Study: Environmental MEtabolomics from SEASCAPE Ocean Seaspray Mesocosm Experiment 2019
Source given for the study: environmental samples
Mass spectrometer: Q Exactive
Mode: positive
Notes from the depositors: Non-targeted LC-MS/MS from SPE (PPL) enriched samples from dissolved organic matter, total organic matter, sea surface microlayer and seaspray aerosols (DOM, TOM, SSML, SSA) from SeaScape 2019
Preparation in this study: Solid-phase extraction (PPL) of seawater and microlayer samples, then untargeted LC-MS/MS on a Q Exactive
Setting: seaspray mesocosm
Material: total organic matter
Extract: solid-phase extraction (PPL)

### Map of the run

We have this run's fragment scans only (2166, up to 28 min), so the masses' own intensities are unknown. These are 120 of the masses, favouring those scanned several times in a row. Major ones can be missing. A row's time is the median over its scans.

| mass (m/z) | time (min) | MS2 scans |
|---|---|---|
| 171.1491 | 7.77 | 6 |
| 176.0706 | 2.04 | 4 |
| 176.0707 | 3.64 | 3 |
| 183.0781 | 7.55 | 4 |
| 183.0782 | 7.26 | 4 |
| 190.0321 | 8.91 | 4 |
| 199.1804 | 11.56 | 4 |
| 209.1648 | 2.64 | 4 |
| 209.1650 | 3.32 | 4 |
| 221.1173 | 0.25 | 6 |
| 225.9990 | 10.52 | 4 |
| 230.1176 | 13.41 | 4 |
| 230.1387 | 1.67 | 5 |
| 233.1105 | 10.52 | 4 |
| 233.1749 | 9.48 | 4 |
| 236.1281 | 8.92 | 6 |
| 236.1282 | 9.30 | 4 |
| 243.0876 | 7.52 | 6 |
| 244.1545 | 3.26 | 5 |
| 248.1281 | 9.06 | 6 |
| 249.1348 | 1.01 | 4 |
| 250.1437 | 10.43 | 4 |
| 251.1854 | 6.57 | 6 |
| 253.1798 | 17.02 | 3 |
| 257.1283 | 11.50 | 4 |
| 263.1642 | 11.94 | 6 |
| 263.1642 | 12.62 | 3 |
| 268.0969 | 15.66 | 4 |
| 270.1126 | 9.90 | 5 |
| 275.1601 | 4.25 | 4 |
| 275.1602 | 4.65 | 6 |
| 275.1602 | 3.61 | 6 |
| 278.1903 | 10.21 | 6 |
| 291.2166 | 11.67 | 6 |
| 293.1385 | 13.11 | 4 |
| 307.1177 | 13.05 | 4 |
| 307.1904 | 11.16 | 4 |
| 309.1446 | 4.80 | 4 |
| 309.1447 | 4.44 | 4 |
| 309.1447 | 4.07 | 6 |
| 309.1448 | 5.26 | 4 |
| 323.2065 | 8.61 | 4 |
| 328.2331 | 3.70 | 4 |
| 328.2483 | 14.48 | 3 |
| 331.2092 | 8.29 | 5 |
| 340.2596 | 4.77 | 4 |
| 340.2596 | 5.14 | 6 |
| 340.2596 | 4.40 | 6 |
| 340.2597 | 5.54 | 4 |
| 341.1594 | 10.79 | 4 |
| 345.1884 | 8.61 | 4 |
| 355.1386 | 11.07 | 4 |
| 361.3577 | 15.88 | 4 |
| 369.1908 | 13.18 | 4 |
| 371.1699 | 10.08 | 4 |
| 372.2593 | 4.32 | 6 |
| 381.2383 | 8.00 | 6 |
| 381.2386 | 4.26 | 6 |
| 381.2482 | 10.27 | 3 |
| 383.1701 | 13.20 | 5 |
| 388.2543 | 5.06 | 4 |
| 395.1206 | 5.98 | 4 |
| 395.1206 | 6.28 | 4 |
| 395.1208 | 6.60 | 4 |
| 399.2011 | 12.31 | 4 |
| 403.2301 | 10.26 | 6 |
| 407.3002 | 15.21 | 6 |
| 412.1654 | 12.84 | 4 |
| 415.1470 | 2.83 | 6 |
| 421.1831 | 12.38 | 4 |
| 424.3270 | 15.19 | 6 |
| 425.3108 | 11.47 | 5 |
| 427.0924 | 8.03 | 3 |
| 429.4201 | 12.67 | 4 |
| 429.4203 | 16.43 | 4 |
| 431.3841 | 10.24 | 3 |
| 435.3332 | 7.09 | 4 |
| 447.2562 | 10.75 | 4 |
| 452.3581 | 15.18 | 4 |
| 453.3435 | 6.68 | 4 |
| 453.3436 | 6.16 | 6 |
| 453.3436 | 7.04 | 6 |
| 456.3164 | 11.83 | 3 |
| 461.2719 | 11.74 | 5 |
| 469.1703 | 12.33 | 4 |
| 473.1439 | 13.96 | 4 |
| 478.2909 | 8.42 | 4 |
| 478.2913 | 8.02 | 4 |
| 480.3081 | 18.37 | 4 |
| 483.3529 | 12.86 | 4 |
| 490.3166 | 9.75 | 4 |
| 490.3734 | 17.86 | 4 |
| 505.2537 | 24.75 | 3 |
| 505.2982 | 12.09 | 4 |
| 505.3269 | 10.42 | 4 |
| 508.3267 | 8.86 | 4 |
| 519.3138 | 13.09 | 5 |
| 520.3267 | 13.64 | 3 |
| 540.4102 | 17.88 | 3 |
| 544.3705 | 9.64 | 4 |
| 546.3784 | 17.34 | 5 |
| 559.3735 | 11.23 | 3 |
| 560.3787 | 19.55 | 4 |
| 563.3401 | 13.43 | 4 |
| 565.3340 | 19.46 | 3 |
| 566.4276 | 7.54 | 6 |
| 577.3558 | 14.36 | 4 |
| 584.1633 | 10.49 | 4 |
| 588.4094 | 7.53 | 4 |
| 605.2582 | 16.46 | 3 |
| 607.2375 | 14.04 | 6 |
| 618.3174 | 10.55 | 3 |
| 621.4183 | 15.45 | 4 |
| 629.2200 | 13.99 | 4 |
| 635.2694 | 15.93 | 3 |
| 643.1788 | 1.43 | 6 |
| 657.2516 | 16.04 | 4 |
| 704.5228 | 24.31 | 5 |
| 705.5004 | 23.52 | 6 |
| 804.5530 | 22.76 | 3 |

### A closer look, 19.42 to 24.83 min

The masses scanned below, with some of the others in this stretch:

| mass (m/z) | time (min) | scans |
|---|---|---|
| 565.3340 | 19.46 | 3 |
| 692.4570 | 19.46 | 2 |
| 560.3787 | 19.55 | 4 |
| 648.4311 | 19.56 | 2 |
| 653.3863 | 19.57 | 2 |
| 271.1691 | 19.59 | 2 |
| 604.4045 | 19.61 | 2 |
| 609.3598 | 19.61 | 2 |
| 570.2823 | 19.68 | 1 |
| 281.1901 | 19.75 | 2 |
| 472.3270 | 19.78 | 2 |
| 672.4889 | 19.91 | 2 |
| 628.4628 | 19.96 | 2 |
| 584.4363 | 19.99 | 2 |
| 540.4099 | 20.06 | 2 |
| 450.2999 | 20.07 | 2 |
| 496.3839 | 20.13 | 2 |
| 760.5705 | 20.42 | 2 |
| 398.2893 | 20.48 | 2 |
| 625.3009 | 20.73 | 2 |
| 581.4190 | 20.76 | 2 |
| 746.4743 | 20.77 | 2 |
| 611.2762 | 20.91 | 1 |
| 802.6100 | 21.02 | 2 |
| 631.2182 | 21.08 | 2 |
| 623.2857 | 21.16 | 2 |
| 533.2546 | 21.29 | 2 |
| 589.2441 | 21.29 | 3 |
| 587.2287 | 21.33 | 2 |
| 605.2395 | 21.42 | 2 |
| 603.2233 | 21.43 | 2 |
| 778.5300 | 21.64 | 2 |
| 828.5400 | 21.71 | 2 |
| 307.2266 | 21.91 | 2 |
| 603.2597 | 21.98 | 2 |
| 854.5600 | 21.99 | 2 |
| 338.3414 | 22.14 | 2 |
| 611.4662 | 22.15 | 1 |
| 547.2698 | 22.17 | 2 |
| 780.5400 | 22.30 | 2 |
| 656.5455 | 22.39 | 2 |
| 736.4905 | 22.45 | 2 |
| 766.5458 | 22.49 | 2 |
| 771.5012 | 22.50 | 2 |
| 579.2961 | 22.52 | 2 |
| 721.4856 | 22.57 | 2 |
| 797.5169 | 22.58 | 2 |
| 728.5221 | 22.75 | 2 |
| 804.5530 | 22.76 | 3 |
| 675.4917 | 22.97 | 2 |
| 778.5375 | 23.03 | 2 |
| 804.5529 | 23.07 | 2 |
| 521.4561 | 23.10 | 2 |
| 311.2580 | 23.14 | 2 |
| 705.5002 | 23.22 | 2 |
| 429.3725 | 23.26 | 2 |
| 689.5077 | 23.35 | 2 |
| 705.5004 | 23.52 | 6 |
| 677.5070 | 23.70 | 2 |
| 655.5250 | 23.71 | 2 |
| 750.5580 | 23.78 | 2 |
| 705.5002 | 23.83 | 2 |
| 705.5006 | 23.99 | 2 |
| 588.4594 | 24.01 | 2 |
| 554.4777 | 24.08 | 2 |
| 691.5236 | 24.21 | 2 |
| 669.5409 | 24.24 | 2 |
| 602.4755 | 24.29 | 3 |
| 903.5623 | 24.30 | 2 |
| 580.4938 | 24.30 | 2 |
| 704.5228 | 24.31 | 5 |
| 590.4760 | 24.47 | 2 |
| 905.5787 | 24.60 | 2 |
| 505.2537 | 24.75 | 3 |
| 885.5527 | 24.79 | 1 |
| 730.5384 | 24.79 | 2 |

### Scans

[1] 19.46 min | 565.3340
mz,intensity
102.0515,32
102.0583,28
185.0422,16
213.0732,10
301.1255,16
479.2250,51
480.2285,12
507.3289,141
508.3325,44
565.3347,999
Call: Ion C29H50NaO9+, likely [M+Na]+ of C29H50O9; structure open. Likely class: Benzene and substituted derivatives.
Chance of each structure for C29H50O9 [M+Na]+: CCCCCCC(C)(C)c1ccc(OCCOCCOCCOCCOCCOCCOCC(=O)O)cc1 (in silico), p=0.09 | CCC(C)CCC(CC)c1ccc(OCCOCCOCCOCCOCCOCCOCC(=O)O)cc1, p=0.05 | other, p=0.86
Peak assignments: m/z 185.0422 C6H10NaO5+ | m/z 213.0732 C8H14NaO5+ | m/z 301.1255 C12H22NaO7+ | m/z 479.2250 C23H36NaO9+ (loss of C6H14) | m/z 507.3289 C27H48NaO7+ (loss of C2H2O2) | m/z 565.3347 precursor

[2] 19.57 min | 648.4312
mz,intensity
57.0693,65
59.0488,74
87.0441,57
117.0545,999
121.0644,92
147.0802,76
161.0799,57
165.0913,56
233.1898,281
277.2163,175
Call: Ion C33H62NO11+, likely [M+NH4]+ of C33H58O11; structure open. Likely class: Benzene and substituted derivatives.
Chance of each structure for C33H58O11 [M+NH4]+: COC(=O)COCCOCCOCCOCCOCCOCCOCCOCCOc1ccc(C(C)(C)CC(C)(C)C)cc1 (in silico), p=0.19 | CCCCCCCCc1ccc(OCCOCCOCCOCCOCCOCCOCCOCCOCC(=O)OC)cc1, p=0.04 | other, p=0.77
Peak assignments: m/z 57.0693 C4H9+ | m/z 59.0488 C3H7O+ | m/z 87.0441 C4H7O2+ | m/z 117.0545 C5H9O3+ | m/z 121.0644 C8H9O+ | m/z 147.0802 C10H11O+ | m/z 161.0799 C7H13O4+ | m/z 165.0913 C10H13O2+ | m/z 233.1898 C16H25O+ | m/z 277.2163 C18H29O2+

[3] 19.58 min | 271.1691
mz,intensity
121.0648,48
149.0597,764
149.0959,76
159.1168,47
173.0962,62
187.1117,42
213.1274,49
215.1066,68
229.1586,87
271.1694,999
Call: The ion is C18H23O2+.
Peak assignments: m/z 121.0648 C8H9O+ | m/z 149.0597 C9H9O2+ | m/z 149.0959 C10H13O+ | m/z 159.1168 C12H15+ | m/z 173.0962 C12H13O+ (loss of C6H10O) | m/z 187.1117 C13H15O+ (loss of C5H8O) | m/z 213.1274 C15H17O+ (loss of C3H6O) | m/z 215.1066 C14H15O2+ (loss of C4H8) | m/z 229.1586 C16H21O+ (loss of C2H2O) | m/z 271.1694 precursor

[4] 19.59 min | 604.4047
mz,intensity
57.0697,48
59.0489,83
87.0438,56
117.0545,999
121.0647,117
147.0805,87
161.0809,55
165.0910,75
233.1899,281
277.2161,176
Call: Ion C31H58NO10+, likely [M+NH4]+ of C31H54O10; structure open. Likely class: Benzene and substituted derivatives.
Chance of each structure for C31H54O10 [M+NH4]+: COC(=O)COCCOCCOCCOCCOCCOCCOCCOc1ccc(C(C)(C)CC(C)(C)C)cc1 (in silico), p=0.17 | CCCCCCCCc1ccc(OCCOCCOCCOCCOCCOCCOCCOCC(=O)OC)cc1, p=0.10 | other, p=0.73
Peak assignments: m/z 57.0697 C4H9+ | m/z 59.0489 C3H7O+ | m/z 87.0438 C4H7O2+ | m/z 117.0545 C5H9O3+ | m/z 121.0647 C8H9O+ | m/z 147.0805 C10H11O+ | m/z 161.0809 C7H13O4+ | m/z 165.0910 C10H13O2+ | m/z 233.1899 C16H25O+ | m/z 277.2161 C18H29O2+

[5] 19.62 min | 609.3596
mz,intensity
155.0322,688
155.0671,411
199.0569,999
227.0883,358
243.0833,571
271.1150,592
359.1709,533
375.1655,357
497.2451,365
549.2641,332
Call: Appears at about the same time as scan 4, and together they fit one molecule, C31H54O10, as [M+NH4]+ there and [M+Na]+ here. The ion is then C31H54NaO10+.
Chance of each structure for C31H54O10 [M+Na]+: CCCCCCCCc1ccc(OCCOCCOCCOCCOCCOCCOCCOCC(=O)OC)cc1, p=0.16 | COC(=O)COCCOCCOCCOCCOCCOCCOCCOc1ccc(C(C)(C)CC(C)(C)C)cc1 (in silico), p=0.07 | other, p=0.77
Peak assignments: m/z 155.0322 C5H8NaO4+ | m/z 155.0671 C6H12NaO3+ | m/z 199.0569 C7H12NaO5+ | m/z 227.0883 C9H16NaO5+ | m/z 243.0833 C9H16NaO6+ | m/z 271.1150 C11H20NaO6+ | m/z 359.1709 C17H27O8+ | m/z 375.1655 C17H27O9+

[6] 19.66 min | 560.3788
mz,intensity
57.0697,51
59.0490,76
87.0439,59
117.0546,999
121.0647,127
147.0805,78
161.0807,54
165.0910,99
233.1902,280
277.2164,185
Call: Ion C29H54NO9+, likely [M+NH4]+ of C29H50O9; structure open. Likely class: Benzene and substituted derivatives.
Chance of each structure for C29H50O9 [M+NH4]+: COC(=O)COCCOCCOCCOCCOCCOCCOc1ccc(C(C)(C)CC(C)(C)C)cc1 (in silico), p=0.22 | CCCCCCCCc1ccc(OCCOCCOCCOCCOCCOCCOCC(=O)OC)cc1, p=0.04 | other, p=0.74
Peak assignments: m/z 57.0697 C4H9+ | m/z 59.0490 C3H7O+ | m/z 87.0439 C4H7O2+ | m/z 117.0546 C5H9O3+ | m/z 121.0647 C8H9O+ | m/z 147.0805 C10H11O+ | m/z 161.0807 C7H13O4+ | m/z 165.0910 C10H13O2+ | m/z 233.1902 C16H25O+ | m/z 277.2164 C18H29O2+

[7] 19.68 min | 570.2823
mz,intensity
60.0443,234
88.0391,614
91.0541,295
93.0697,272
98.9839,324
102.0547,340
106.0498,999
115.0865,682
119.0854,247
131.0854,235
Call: A weak lead: LPS 22:6, C28H44NO9P, [M+H]+.
Peak assignments: m/z 60.0443 C2H6NO+ | m/z 88.0391 C3H6NO2+ | m/z 91.0541 C7H7+ | m/z 93.0697 C7H9+ | m/z 98.9839 H4O4P+ | m/z 102.0547 C4H8NO2+ | m/z 106.0498 C3H8NO3+ | m/z 119.0854 C9H11+ | m/z 131.0854 C10H11+

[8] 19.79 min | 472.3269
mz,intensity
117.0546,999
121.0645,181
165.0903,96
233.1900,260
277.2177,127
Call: Ion C25H46NO7+, likely [M+NH4]+ of C25H42O7; structure open.
Chance of each structure for C25H42O7 [M+NH4]+: CCCCCCCCc1ccc(OCCOCCOCCOCCOCC(=O)OC)cc1, p=0.13 | other, p=0.87
Peak assignments: m/z 117.0546 C5H9O3+ | m/z 121.0645 C8H9O+ | m/z 165.0903 C10H13O2+ | m/z 233.1900 C16H25O+

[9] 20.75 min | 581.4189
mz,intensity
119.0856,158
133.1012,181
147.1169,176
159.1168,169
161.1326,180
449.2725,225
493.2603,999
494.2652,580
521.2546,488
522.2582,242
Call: Low-mass fragments fit 161.1326 C12H17+, 159.1168 C12H15+, 147.1169 C11H15+, 133.1012 C10H13+, 119.0856 C9H11+. Formula: undetermined. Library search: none.

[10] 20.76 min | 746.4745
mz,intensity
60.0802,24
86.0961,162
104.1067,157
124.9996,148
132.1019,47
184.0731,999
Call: PC 34:8, C42H68NO8P, [M+H]+; phosphatidylcholine by its class-specific fragments.
Peak assignments: m/z 86.0961 C5H12N+ | m/z 104.1067 C5H14NO+ | m/z 124.9996 C2H6O4P+ | m/z 132.1019 C6H14NO2+ | m/z 184.0731 C5H15NO4P+

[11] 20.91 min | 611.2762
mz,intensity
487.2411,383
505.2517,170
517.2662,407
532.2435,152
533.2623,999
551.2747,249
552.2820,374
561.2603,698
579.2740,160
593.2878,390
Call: Candidate ion formulas, none certain: C31H44N2NaO7S+, score 0.12. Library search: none.

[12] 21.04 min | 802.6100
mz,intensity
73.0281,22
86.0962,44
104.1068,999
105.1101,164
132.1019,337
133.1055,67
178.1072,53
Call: Ion formula probably C48H82NO8+.

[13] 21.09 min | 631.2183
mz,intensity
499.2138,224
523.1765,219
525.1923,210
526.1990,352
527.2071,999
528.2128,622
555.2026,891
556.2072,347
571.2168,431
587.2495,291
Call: Ion formula probably C36H31N4O7+. A better scan would help confirm this.

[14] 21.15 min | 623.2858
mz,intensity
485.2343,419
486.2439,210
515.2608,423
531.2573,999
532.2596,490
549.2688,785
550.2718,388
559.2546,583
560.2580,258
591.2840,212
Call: Ion formula probably C36H39N4O6+.

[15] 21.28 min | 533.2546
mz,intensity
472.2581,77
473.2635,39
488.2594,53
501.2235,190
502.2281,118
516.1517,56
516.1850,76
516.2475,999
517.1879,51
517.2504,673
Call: Ion formula probably C33H33N4O3+.

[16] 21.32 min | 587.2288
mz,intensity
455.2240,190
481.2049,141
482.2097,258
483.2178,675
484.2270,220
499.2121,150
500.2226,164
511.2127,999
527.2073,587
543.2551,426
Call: Ion formula probably C35H31N4O5+.
Peak assignments: m/z 455.2240 C31H27N4+ | m/z 481.2049 C34H27NO2+• | m/z 484.2270 C34H30NO2+ | m/z 499.2121 C32H27N4O2+ (loss of C3H4O3) | m/z 500.2226 C34H30NO3+ (loss of CHN3O2) | m/z 511.2127 C33H27N4O2+ (loss of C2H4O3) | m/z 527.2073 C33H27N4O3+ (loss of C2H4O2)

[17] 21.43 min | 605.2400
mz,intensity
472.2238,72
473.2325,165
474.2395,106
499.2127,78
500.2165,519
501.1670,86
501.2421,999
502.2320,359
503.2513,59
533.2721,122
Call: Ion formula probably C35H33N4O6+. This ion alone may not settle the call.

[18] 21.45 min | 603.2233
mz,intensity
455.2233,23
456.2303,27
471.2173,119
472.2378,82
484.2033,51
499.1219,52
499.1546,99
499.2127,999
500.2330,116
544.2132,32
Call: Candidate ion formulas, none certain: C35H31N4O6+, score 0.11. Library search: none.

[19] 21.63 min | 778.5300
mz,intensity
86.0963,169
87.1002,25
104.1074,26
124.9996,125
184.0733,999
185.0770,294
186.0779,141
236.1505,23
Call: Ion formula probably C44H75NO8P+. The selected precursor is its M+2 isotope peak.

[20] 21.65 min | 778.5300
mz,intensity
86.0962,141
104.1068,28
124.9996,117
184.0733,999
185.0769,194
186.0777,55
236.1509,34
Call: Ion formula probably C44H75NO8P+. The selected precursor is its M+2 isotope peak.

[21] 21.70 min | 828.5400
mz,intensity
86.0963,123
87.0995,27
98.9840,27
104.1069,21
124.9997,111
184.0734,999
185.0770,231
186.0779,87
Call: Ion formula probably C44H79NO11P+. Likely class: Glycerophospholipids.
Peak assignments: m/z 86.0963 C5H12N+ | m/z 124.9997 C2H6O4P+ | m/z 184.0734 C5H15NO4P+

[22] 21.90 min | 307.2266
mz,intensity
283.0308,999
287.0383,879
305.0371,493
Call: Ion formula probably C19H31O3+.

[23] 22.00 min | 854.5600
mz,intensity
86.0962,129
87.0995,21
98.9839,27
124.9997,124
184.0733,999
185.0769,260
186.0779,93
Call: A weak lead: PC 42:10;O, C50H80NO9P, [M+H-H2O]+. The selected precursor is its M+2 isotope peak.

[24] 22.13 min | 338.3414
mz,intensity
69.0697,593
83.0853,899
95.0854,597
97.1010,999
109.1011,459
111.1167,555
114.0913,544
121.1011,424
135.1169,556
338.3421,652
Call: Ion C22H44NO+, likely [M+H]+ of C22H43NO; structure open. Likely class: Fatty Acyls.
Peak assignments: m/z 69.0697 C5H9+ | m/z 83.0853 C6H11+ | m/z 95.0854 C7H11+ | m/z 97.1010 C7H13+ | m/z 109.1011 C8H13+ | m/z 111.1167 C8H15+ | m/z 114.0913 C6H12NO+ | m/z 121.1011 C9H13+ | m/z 135.1169 C10H15+ | m/z 338.3421 precursor

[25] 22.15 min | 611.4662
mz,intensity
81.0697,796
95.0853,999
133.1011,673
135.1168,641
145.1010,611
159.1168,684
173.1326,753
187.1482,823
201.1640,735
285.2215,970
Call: Ion C39H63O5+, likely [M+H]+ of C39H62O5; structure open. Likely class: Glycerolipids.
Peak assignments: m/z 81.0697 C6H9+ | m/z 95.0853 C7H11+ | m/z 133.1011 C10H13+ | m/z 135.1168 C10H15+ | m/z 145.1010 C11H13+ | m/z 159.1168 C12H15+ | m/z 173.1326 C13H17+ | m/z 187.1482 C14H19+ | m/z 201.1640 C15H21+ | m/z 285.2215 C20H29O+

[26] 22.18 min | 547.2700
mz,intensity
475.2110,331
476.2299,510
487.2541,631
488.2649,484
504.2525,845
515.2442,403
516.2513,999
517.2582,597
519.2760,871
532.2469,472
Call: Ion formula probably C34H35N4O3+.

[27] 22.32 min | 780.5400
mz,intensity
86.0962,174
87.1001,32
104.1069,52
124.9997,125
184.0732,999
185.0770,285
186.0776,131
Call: Low-mass fragments fit 104.1069 C5H14NO+, 86.0962 C5H12N+. Formula: undetermined. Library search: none.

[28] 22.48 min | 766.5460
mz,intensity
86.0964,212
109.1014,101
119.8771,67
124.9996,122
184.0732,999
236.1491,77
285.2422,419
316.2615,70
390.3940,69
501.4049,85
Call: Low-mass fragments fit 109.1014 C8H13+, 86.0964 C5H12N+. Formula: undetermined. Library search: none.

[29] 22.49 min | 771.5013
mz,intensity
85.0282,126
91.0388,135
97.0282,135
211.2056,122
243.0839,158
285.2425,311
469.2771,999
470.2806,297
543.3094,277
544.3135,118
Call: Low-mass fragments fit 97.0282 C5H5O2+, 91.0388 C3H7O3+, 85.0282 C4H5O2+. Formula: undetermined. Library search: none.

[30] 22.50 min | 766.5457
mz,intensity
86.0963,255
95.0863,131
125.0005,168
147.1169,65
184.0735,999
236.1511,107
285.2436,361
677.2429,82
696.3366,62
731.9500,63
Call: Low-mass fragments fit 147.1169 C11H15+, 86.0963 C5H12N+. Formula: undetermined. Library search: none.

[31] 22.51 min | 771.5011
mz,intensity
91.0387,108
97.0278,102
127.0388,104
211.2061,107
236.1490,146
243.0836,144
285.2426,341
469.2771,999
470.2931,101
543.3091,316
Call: Low-mass fragments fit 127.0388 C6H7O3+, 91.0387 C3H7O3+. Formula: undetermined. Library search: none.

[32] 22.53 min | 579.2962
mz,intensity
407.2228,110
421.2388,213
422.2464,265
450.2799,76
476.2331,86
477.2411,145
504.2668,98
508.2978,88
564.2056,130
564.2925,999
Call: The ion is C35H39N4O4+. A better scan would help confirm this. Much of the strong signal is not assigned to this ion.

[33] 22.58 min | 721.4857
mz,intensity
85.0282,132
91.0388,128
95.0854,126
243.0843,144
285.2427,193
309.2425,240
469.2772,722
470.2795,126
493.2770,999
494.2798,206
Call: Low-mass fragments fit 95.0854 C7H11+, 91.0388 C3H7O3+, 85.0282 C4H5O2+. Formula: undetermined. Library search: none.

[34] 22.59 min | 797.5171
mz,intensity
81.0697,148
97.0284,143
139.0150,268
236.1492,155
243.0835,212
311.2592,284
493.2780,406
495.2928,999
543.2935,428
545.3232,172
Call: Low-mass fragments fit 97.0284 C5H5O2+, 81.0697 C6H9+. Formula: undetermined. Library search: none.

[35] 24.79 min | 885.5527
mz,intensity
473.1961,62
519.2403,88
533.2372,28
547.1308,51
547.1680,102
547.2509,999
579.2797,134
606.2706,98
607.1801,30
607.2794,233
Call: Ion formula probably C55H73N4O6+. A better scan would help confirm this.

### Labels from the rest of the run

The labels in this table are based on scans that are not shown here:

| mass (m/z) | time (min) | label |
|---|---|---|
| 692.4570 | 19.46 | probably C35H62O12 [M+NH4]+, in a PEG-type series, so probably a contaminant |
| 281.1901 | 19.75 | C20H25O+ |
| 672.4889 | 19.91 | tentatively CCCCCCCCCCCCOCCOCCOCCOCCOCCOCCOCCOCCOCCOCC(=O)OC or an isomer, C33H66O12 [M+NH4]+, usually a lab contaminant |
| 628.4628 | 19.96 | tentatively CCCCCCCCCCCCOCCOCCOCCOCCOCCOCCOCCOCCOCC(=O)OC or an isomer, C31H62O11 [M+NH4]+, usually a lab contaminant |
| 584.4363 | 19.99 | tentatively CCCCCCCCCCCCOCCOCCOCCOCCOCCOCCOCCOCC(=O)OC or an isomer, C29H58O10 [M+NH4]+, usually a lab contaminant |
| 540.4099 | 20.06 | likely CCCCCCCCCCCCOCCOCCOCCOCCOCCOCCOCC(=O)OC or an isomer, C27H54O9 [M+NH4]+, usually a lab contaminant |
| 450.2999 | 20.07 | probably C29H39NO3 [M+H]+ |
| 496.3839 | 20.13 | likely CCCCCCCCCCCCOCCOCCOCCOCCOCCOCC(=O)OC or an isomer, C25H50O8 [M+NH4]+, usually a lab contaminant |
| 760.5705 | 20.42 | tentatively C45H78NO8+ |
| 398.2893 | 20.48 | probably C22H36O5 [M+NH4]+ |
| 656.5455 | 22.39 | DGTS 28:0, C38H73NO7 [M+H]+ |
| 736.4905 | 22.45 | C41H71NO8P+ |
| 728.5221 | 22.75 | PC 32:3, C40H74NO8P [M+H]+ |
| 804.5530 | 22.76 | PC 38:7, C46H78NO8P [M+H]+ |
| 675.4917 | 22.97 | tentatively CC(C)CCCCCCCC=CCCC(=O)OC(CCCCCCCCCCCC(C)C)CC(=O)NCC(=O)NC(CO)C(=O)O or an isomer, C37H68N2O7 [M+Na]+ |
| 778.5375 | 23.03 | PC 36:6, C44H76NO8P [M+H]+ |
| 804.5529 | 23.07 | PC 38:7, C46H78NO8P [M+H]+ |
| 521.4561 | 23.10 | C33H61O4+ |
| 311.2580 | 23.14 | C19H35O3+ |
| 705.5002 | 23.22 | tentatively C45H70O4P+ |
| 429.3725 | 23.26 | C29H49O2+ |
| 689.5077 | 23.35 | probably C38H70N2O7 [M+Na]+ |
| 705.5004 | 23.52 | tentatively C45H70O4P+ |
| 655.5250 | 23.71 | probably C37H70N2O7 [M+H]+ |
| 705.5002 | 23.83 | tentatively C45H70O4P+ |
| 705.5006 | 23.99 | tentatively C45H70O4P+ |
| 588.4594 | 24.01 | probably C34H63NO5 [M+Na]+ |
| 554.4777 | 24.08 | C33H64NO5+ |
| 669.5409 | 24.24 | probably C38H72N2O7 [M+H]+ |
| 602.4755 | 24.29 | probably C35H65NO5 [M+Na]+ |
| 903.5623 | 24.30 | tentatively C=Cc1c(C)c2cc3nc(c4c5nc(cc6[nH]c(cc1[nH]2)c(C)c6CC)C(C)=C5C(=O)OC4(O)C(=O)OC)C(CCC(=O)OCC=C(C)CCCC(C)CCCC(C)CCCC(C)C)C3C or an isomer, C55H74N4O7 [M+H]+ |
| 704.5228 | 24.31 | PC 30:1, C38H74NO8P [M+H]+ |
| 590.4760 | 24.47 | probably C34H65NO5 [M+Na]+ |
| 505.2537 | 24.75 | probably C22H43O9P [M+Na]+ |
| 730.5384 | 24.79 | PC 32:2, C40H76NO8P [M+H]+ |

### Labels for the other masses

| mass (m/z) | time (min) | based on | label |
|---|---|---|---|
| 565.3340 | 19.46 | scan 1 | probably C29H50O9 [M+Na]+ |
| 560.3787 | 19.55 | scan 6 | probably C29H50O9 [M+NH4]+, in a PEG-type series, so probably a contaminant |
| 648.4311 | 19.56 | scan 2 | probably C33H58O11 [M+NH4]+, in a PEG-type series, so probably a contaminant |
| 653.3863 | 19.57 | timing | probably [M+Na]+ of the molecule that gives 648.4311 (C33H58O11), in a PEG-type series, so probably a contaminant |
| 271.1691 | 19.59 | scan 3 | C18H23O2+ |
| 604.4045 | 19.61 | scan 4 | probably C31H54O10 [M+NH4]+, in a PEG-type series, so probably a contaminant |
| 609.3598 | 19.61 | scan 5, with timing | probably [M+Na]+ of the molecule that gives 604.4045 (C31H54O10), in a PEG-type series, so probably a contaminant |
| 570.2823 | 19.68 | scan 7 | tentatively LPS 22:6, C28H44NO9P [M+H]+ |
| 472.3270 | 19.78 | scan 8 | probably C25H42O7 [M+NH4]+, in a PEG-type series, so probably a contaminant |
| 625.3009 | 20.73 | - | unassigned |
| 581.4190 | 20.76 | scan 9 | unassigned |
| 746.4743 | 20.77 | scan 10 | PC 34:8, C42H68NO8P [M+H]+ |
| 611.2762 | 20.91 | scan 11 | unassigned |
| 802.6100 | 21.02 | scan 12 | perhaps an isotope peak of C48H82NO8+ |
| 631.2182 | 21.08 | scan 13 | tentatively C36H31N4O7+ |
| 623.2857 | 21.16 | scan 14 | tentatively C36H39N4O6+ |
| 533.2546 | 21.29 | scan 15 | tentatively C33H33N4O3+ |
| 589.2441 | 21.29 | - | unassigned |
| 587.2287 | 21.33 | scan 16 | tentatively C35H31N4O5+ |
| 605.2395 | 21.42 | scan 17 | tentatively C35H33N4O6+ |
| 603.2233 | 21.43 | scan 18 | unassigned |
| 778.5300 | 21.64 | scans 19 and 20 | perhaps an isotope peak of C44H75NO8P+ |
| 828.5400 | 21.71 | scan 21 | tentatively C44H79NO11P+ |
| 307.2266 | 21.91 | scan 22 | tentatively C19H31O3+ |
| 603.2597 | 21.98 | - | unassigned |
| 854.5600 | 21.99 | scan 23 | perhaps an isotope peak of C50H79NO8P+ |
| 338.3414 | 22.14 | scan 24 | probably C22H43NO [M+H]+ |
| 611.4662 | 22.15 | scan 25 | probably C39H62O5 [M+H]+ |
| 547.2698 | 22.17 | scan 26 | tentatively C34H35N4O3+ |
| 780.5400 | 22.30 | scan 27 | unassigned |
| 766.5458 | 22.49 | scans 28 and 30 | unassigned |
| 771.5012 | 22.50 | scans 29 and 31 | unassigned |
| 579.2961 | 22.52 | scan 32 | probably C35H39N4O4+ (the spectrum may be mixed) |
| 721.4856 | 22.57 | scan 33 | unassigned |
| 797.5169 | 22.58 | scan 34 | unassigned |
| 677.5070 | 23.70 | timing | probably [M+Na]+ of the molecule that gives 655.5250 (C37H70N2O7) |
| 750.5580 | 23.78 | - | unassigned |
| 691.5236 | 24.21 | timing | probably [M+Na]+ of the molecule that gives 669.5409 (C38H72N2O7) |
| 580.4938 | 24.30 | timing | probably [M+H]+ of the molecule that gives 602.4755 (C35H65NO5) |
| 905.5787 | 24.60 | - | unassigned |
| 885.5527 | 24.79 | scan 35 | tentatively C55H73N4O6+ |

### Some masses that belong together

- At 19.56 min, 2 masses probably come from one molecule, C33H58O11, in a PEG-type series, so probably a contaminant: 648.4311 [M+NH4]+ and 653.3863 [M+Na]+.
- At 19.61 min, 2 masses probably come from one molecule, C31H54O10, in a PEG-type series, so probably a contaminant: 604.4045 [M+NH4]+ and 609.3598 [M+Na]+.
- At 23.71 min, 2 masses probably come from one molecule, C37H70N2O7: 655.5250 [M+H]+ and 677.5070 [M+Na]+.
- At 24.24 min, 2 masses probably come from one molecule, C38H72N2O7: 669.5409 [M+H]+ and 691.5236 [M+Na]+.
- At 24.29 min, 2 masses probably come from one molecule, C35H65NO5: 602.4755 [M+Na]+ and 580.4938 [M+H]+.